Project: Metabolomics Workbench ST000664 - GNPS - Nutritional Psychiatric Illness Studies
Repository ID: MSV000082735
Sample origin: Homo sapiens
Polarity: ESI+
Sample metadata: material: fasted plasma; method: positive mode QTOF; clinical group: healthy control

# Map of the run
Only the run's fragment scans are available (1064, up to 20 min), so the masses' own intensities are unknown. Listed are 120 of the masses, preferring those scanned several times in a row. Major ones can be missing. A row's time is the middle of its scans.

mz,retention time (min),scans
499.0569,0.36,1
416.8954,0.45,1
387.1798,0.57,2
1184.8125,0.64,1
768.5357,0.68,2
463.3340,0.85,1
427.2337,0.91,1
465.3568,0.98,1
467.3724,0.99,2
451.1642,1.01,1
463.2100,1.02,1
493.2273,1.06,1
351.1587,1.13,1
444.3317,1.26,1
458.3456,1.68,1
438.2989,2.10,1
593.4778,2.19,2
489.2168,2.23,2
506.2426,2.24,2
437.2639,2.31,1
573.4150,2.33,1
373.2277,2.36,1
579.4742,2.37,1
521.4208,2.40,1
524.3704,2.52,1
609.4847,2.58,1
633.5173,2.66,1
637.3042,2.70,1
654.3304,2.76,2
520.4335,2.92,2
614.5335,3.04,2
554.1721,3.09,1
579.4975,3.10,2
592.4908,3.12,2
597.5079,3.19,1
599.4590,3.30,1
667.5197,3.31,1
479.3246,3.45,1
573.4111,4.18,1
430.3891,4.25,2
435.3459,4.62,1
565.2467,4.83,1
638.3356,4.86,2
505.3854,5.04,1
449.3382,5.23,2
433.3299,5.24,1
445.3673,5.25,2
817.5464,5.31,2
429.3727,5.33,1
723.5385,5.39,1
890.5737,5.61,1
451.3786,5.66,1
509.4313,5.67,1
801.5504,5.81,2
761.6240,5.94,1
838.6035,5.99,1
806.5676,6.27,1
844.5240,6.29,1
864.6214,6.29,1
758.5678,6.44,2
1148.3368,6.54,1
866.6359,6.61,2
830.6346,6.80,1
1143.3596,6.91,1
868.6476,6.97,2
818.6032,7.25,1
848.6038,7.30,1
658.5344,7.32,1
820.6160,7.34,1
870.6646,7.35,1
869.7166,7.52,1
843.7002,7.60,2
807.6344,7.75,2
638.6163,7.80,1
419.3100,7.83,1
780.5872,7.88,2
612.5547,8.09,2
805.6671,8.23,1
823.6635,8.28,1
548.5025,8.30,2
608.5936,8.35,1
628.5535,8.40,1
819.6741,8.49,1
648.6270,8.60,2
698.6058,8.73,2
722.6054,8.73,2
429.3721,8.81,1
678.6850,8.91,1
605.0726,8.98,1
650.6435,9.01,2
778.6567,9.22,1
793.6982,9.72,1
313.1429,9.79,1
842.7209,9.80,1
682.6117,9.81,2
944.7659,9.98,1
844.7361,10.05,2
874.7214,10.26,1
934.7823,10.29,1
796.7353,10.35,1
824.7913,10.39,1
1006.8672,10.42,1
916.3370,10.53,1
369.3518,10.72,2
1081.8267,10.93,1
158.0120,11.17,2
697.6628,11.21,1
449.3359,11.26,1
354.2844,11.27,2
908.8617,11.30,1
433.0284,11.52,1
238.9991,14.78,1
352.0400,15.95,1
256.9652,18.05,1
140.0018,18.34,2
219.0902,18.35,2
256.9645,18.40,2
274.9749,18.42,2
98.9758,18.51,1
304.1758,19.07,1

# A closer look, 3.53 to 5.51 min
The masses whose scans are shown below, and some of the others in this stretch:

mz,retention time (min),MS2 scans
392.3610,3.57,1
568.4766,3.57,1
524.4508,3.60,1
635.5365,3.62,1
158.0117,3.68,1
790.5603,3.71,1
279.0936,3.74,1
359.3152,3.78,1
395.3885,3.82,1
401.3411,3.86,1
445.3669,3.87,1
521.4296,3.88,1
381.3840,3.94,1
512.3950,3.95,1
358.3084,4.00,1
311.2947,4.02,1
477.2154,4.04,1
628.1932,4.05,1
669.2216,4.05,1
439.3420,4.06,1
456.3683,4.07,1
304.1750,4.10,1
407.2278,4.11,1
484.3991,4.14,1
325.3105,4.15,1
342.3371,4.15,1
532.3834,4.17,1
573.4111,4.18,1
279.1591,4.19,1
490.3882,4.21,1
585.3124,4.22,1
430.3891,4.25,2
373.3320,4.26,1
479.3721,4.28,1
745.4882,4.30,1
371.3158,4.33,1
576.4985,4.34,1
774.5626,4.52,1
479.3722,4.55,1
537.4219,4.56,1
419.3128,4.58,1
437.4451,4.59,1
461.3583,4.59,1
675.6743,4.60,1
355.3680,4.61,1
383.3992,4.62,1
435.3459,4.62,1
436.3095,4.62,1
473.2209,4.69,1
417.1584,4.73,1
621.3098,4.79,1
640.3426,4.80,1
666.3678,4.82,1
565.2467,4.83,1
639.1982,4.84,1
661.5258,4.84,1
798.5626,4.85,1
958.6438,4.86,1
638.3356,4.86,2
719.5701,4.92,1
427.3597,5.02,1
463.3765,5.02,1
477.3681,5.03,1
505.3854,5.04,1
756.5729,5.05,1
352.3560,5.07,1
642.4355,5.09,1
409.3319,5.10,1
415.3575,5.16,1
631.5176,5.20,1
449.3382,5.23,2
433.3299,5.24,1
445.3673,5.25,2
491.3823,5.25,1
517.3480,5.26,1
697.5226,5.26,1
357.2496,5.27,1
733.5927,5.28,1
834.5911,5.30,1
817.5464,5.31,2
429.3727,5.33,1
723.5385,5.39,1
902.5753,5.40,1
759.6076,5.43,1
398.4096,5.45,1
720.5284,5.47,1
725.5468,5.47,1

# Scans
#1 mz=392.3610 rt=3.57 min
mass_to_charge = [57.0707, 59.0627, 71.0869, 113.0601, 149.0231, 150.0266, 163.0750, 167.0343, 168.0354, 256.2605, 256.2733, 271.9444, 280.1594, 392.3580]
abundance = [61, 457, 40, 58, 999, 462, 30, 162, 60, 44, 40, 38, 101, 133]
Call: By mass alone: 113.0601 C6H9O2+, 57.0707 C4H9+. No confident formula. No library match.

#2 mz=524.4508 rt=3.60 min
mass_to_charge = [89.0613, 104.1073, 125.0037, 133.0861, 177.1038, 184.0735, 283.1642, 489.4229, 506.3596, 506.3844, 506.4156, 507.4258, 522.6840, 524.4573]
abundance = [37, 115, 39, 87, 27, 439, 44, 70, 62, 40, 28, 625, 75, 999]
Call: Precursor loses NH3 to 507.4258. By mass alone: 133.0861 C6H13O3+, 104.1073 C5H14NO+. No confident formula. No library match.

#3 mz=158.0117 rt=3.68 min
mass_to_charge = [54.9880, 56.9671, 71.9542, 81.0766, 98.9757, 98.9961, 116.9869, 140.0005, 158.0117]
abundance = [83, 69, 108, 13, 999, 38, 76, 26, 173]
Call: Reads as inorganic or metal-containing ion.

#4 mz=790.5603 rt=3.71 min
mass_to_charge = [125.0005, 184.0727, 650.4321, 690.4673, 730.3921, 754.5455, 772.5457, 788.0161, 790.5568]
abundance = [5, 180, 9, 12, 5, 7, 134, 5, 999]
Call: Tentative composition C42H81NO10P+. Class: Glycerophospholipids.
Peak assignments: m/z 184.0727 C5H15NO4P+; m/z 690.4673 C36H69NO9P+; m/z 772.5457 C42H79NO9P+; m/z 790.5568 C42H81NO10P+ precursor

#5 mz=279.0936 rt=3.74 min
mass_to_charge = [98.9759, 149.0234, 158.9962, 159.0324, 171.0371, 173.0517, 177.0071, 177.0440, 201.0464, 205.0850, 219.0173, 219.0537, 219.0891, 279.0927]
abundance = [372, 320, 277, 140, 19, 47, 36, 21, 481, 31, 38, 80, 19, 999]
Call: [M+H]+ of C18H15OP: Triphenylphosphine oxide, O=P(c1ccccc1)(c1ccccc1)c1ccccc1, or an isomer much like it.

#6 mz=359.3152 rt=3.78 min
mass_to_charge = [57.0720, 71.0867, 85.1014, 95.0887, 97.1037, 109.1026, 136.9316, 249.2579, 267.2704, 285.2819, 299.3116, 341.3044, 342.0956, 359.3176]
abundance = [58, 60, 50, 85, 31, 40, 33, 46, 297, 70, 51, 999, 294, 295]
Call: A weak lead: MG 18:0, C21H42O4, [M+H]+. A better scan would help confirm this.
Peak assignments: m/z 85.1014 C6H13+; m/z 249.2579 C18H33+; m/z 341.3044 C21H41O3+; m/z 359.3176 C21H43O4+ precursor

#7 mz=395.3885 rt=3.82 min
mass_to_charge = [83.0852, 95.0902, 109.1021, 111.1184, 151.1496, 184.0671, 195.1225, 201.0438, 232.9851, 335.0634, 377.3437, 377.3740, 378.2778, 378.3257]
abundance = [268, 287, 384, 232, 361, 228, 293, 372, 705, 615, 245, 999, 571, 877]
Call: Tentative composition C26H51O2+. A better scan would help confirm this.

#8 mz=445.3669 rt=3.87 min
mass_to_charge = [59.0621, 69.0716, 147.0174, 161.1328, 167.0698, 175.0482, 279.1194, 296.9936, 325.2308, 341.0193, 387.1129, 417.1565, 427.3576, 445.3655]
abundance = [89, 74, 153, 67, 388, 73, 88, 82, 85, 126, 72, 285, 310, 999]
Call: The ion is C29H49O3+.

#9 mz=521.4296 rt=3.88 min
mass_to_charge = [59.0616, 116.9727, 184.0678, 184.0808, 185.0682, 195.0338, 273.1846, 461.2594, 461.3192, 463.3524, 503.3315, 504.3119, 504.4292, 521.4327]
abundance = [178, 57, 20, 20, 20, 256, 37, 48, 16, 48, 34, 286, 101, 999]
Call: Tentative composition C31H57N2O4+. This ion alone may not settle the call.

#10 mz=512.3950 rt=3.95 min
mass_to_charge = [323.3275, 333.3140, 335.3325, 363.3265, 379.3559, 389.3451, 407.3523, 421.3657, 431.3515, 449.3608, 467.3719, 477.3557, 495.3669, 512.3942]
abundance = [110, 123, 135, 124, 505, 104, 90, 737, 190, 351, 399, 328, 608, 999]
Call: Likely formula C29H50O6 ([M+NH4]+, ion C29H54NO6+).
Peak assignments: m/z 333.3140 C23H41O+; m/z 335.3325 C23H43O+; m/z 363.3265 C24H43O2+; m/z 379.3559 C25H47O2+; m/z 407.3523 C26H47O3+; m/z 421.3657 C27H49O3+; m/z 431.3515 C28H47O3+; m/z 449.3608 C28H49O4+; m/z 467.3719 C28H51O5+; m/z 477.3557 C29H49O5+; m/z 495.3669 C29H51O6+; m/z 512.3942 C29H54NO6+ precursor

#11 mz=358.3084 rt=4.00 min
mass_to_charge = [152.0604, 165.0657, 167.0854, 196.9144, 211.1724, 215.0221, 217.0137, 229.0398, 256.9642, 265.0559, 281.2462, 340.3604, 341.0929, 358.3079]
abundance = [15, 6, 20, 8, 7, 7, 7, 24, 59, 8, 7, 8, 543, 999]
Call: Tentative composition C22H41NNaO+. This ion alone may not settle the call.

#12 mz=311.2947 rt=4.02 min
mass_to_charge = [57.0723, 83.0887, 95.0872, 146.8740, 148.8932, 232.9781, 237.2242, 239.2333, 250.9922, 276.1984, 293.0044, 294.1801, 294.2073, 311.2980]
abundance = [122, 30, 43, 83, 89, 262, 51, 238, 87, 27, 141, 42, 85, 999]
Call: No confident formula. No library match.

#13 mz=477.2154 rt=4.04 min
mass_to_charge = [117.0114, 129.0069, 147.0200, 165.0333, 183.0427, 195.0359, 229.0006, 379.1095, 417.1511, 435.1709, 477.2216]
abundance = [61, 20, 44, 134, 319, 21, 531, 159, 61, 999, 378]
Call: Tentative composition C22H39O7P2+. Class: Benzene and substituted derivatives.
Peak assignments: m/z 147.0200 C5H8O3P+; m/z 435.1709 C19H33O7P2+; m/z 477.2216 C22H39O7P2+ precursor

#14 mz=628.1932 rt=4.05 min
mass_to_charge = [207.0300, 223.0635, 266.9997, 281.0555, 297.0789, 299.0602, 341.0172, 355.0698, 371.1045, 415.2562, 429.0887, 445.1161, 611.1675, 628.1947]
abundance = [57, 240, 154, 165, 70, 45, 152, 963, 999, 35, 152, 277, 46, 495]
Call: Reads as siloxane background ion.

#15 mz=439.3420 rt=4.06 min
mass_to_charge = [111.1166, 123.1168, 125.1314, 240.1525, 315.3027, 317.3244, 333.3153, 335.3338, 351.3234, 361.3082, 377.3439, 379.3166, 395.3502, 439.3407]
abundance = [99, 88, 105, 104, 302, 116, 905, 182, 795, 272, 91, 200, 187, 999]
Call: Tentative composition C26H47O5+. A better scan would help confirm this.

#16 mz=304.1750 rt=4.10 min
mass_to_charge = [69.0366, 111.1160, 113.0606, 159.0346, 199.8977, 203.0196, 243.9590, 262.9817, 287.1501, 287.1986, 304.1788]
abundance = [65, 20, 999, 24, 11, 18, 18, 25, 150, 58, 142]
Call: Likely C=C(C)C(=O)OCCOCCOCCOC(=O)C(=C)C (C14H22O6, [M+NH4]+). Class: Carboxylic acids and derivatives.
Structure candidates for C14H22O6 [M+NH4]+, most likely first: 79% C=C(C)C(=O)OCCOCCOCCOC(=O)C(=C)C; 21% not listed
Peak assignments: m/z 113.0606 C6H9O2+; m/z 287.1501 C14H23O6+; m/z 304.1788 C14H26NO6+ precursor

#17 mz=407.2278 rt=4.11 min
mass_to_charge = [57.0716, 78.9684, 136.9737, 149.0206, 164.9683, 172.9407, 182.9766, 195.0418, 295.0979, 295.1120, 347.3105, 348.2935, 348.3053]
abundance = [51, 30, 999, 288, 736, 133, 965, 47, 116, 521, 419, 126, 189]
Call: The ion is C20H39O4S2+. A better scan would help confirm this.

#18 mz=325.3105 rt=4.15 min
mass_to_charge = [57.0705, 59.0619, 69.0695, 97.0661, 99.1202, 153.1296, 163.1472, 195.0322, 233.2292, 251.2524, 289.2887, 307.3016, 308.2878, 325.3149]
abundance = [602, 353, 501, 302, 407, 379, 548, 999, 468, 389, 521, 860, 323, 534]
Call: Precursor loses H2O to 307.3016. By mass alone: 69.0695 C5H9+, 57.0705 C4H9+. No confident formula. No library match.

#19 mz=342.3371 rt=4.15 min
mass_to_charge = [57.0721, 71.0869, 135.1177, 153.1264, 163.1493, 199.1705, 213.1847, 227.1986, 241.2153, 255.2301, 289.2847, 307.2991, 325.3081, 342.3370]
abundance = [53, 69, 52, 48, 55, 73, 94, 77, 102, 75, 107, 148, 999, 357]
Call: The ion is C21H44NO2+. A better scan would help confirm this.

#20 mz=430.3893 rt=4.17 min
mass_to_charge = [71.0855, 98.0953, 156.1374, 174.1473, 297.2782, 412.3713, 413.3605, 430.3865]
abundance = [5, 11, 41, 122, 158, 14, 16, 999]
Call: Tentative composition C25H52NO4+. A better scan would help confirm this.
Peak assignments: m/z 297.2782 C19H37O2+; m/z 413.3605 C25H49O4+; m/z 430.3865 C25H52NO4+ precursor

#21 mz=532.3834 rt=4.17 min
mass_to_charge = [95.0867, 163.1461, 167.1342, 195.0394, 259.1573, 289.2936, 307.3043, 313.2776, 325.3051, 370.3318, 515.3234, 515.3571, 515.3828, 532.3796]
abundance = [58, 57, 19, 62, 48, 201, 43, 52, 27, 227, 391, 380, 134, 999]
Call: Precursor loses NH3 to 515.3571, C6H10O5 to 370.3318. No confident formula. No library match.

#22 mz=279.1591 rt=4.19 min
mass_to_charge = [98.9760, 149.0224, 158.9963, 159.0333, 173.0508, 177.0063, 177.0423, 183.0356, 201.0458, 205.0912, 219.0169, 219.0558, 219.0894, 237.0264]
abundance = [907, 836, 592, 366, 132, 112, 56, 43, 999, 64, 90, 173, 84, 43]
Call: Tentative composition C16H23O4+. Possibly formed in the source.

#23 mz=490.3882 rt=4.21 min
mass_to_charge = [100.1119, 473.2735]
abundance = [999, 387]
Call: Likely formula C30H51NO4 ([M+H]+, ion C30H52NO4+). Class: Steroids and steroid derivatives. A better scan would help confirm this.
Peak assignments: m/z 100.1119 C6H14N+

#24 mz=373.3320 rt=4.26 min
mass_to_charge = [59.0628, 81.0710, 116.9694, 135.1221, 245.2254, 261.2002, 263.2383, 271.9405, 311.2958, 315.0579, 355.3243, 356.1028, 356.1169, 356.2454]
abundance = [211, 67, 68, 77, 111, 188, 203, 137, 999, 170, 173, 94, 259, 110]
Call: The ion is C22H45O4+. A better scan would help confirm this.

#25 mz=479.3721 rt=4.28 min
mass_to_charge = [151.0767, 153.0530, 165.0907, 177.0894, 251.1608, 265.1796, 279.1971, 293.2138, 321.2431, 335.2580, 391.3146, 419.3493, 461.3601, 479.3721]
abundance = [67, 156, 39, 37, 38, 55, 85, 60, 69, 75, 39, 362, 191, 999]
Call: Tentative composition C29H51O5+. A better scan would help confirm this.

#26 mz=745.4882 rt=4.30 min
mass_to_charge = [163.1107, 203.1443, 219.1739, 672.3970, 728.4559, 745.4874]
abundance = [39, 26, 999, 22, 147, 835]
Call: Tentatively CC(C)(C)c1cc(Cn2c(=O)n(Cc3cc(C(C)(C)C)c(O)c(C(C)(C)C)c3)c(=O)n(Cc3cc(C(C)(C)C)c(O)c(C(C)(C)C)c3)c2=O)ccc1O (C44H61N3O6, [M+NH4]+). Class: Benzene and substituted derivatives.
Structure candidates for C44H61N3O6 [M+NH4]+, most likely first: 67% CC(C)(C)c1cc(Cn2c(=O)n(Cc3cc(C(C)(C)C)c(O)c(C(C)(C)C)c3)c(=O)n(Cc3cc(C(C)(C)C)c(O)c(C(C)(C)C)c3)c2=O)ccc1O; 33% not listed
Peak assignments: m/z 219.1739 C15H23O+; m/z 745.4874 C44H65N4O6+ precursor

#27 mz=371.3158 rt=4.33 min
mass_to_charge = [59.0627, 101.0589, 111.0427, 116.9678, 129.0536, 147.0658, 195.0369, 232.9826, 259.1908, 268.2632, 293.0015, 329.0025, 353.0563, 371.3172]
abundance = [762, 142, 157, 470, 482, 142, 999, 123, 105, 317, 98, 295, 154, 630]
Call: Tentative composition C22H43O4+. A better scan would help confirm this.

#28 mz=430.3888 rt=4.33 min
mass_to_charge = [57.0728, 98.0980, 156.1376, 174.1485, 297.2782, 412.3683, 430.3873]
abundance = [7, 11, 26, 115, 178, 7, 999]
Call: Likely formula C25H51NO4 ([M+H]+, ion C25H52NO4+). Class: Fatty Acyls.
Structure candidates for C25H51NO4 [M+H]+, most likely first: 17% CCCCCCCCCCCCCCCC(=O)OC(C)CN(CC(C)O)CC(C)O (in silico); 83% not listed
Peak assignments: m/z 156.1376 C9H18NO+; m/z 174.1485 C9H20NO2+; m/z 297.2782 C19H37O2+; m/z 430.3873 C25H52NO4+ precursor

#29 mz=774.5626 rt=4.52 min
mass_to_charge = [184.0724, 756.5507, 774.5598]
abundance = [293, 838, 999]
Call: Likely the lipid PC 34:2;O (C42H80NO9P, [M+H]+).
Peak assignments: m/z 184.0724 C5H15NO4P+; m/z 756.5507 C42H79NO8P+; m/z 774.5598 C42H81NO9P+ precursor

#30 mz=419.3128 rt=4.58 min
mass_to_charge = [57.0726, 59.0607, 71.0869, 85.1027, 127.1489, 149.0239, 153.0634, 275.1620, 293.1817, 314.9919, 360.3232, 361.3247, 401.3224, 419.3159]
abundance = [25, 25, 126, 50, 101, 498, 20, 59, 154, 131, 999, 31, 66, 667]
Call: Tentative composition C26H43O4+. A better scan would help confirm this.

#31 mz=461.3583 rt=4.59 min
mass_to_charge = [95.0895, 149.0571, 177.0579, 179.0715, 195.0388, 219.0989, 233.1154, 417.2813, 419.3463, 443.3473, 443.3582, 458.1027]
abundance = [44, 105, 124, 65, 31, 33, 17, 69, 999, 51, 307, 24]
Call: Tentative composition C29H49O4+. A better scan would help confirm this. Some main peaks are unassigned, so the spectrum may be mixed.

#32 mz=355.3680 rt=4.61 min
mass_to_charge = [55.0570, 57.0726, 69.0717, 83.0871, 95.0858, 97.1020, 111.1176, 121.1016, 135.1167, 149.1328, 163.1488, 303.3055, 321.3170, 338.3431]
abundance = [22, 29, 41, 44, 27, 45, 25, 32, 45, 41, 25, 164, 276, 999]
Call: Tentative composition C22H47N2O+.
Peak assignments: m/z 97.1020 C7H13+; m/z 135.1167 C10H15+; m/z 149.1328 C11H17+; m/z 338.3431 C22H44NO+

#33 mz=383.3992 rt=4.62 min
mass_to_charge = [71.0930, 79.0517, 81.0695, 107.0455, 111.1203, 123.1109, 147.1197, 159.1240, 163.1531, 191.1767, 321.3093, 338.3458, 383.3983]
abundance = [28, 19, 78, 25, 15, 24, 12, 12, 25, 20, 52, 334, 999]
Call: The ion is C24H51N2O+. A better scan would help confirm this.

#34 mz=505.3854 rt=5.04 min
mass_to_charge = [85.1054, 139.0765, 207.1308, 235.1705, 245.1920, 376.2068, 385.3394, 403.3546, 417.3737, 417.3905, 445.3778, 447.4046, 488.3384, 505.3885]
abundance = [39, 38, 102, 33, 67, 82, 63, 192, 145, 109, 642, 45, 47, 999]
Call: Tentative composition C31H53O5+. A better scan would help confirm this.

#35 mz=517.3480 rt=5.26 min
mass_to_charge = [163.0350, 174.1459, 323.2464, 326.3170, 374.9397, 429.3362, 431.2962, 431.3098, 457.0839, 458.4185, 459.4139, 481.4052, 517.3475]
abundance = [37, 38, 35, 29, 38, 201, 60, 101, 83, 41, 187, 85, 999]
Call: Tentative composition C29H50NaO6+. This ion alone may not settle the call.

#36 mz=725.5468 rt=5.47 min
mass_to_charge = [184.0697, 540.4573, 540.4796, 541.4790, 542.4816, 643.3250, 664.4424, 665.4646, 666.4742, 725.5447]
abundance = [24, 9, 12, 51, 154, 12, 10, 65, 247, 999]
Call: Tentative composition C39H77N2NaO6P+. What was isolated is the M+2 isotope of that ion.

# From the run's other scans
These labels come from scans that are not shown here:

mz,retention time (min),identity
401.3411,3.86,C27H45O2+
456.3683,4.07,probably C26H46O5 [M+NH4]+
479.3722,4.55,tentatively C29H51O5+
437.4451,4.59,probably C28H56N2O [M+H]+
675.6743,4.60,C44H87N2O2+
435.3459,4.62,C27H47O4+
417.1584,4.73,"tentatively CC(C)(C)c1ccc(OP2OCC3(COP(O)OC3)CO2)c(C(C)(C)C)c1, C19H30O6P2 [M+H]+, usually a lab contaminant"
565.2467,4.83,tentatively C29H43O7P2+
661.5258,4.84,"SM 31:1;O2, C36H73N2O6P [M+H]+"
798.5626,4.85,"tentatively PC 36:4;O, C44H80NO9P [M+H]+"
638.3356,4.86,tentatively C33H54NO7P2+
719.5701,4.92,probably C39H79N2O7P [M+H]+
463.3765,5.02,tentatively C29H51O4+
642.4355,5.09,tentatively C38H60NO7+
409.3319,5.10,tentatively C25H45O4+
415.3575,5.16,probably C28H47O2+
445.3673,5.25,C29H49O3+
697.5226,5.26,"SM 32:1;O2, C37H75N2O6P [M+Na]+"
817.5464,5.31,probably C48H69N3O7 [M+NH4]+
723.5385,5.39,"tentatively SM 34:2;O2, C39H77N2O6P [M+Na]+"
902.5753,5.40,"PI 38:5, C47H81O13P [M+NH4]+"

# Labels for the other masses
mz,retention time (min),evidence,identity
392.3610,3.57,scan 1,unknown
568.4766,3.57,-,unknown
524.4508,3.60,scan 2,unknown
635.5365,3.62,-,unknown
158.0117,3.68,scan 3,probably an inorganic or metal-containing ion
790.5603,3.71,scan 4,tentatively C42H81NO10P+
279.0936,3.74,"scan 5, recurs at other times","likely Triphenylphosphine oxide or an isomer, C18H15OP [M+H]+, usually a lab contaminant (perhaps background, or a peak's tail)"
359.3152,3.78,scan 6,"tentatively MG 18:0, C21H42O4 [M+H]+"
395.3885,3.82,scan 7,tentatively C26H51O2+
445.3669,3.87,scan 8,probably C29H49O3+
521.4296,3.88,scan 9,tentatively C31H57N2O4+
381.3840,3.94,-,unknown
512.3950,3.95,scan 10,probably C29H50O6 [M+NH4]+
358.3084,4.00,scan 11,tentatively C22H41NNaO+
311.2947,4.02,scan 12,unknown
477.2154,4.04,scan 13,tentatively C22H39O7P2+
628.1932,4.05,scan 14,probably a siloxane background ion
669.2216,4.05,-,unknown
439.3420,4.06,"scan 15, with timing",probably [M+H]+ of the molecule that gives 456.3683 (C26H46O5)
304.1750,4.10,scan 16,"likely C=C(C)C(=O)OCCOCCOCCOC(=O)C(=C)C, C14H22O6 [M+NH4]+, usually a lab contaminant"
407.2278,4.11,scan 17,probably C20H39O4S2+
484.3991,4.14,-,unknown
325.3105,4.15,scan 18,unknown
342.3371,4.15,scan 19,probably C21H44NO2+
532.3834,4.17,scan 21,unknown
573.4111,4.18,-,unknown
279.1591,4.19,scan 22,tentatively C16H23O4+
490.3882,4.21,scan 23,probably C30H51NO4 [M+H]+
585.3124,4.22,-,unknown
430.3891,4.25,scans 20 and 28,probably C25H51NO4 [M+H]+
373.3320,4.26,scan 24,probably C22H45O4+
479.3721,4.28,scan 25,tentatively C29H51O5+
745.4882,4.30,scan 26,"tentatively CC(C)(C)c1cc(Cn2c(=O)n(Cc3cc(C(C)(C)C)c(O)c(C(C)(C)C)c3)c(=O)n(Cc3cc(C(C)(C)C)c(O)c(C(C)(C)C)c3)c2=O)ccc1O, C44H61N3O6 [M+NH4]+, usually a lab contaminant"
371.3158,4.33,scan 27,tentatively C22H43O4+
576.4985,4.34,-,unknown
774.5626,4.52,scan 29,"likely PC 34:2;O, C42H80NO9P [M+H]+"
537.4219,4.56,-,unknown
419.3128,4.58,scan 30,tentatively C26H43O4+
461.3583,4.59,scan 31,tentatively C29H49O4+ (the spectrum may be mixed)
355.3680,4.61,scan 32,tentatively C22H47N2O+
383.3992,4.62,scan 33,probably C24H51N2O+
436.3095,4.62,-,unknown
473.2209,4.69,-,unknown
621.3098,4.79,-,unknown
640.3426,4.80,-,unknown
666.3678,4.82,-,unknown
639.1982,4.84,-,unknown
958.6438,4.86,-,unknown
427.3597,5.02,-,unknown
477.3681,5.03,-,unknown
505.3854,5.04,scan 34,tentatively C31H53O5+
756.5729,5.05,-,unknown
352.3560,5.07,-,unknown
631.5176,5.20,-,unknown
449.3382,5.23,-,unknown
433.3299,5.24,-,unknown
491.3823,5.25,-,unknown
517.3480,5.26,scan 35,tentatively C29H50NaO6+
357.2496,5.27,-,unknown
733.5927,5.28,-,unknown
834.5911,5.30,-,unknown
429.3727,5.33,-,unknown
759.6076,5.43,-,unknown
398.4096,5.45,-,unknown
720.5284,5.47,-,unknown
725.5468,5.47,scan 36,perhaps an isotope peak of C39H77N2NaO6P+

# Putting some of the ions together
- At 4.07 min, 2 masses probably come from one molecule, C26H46O5: 456.3683 [M+NH4]+ and 439.3420 [M+H]+.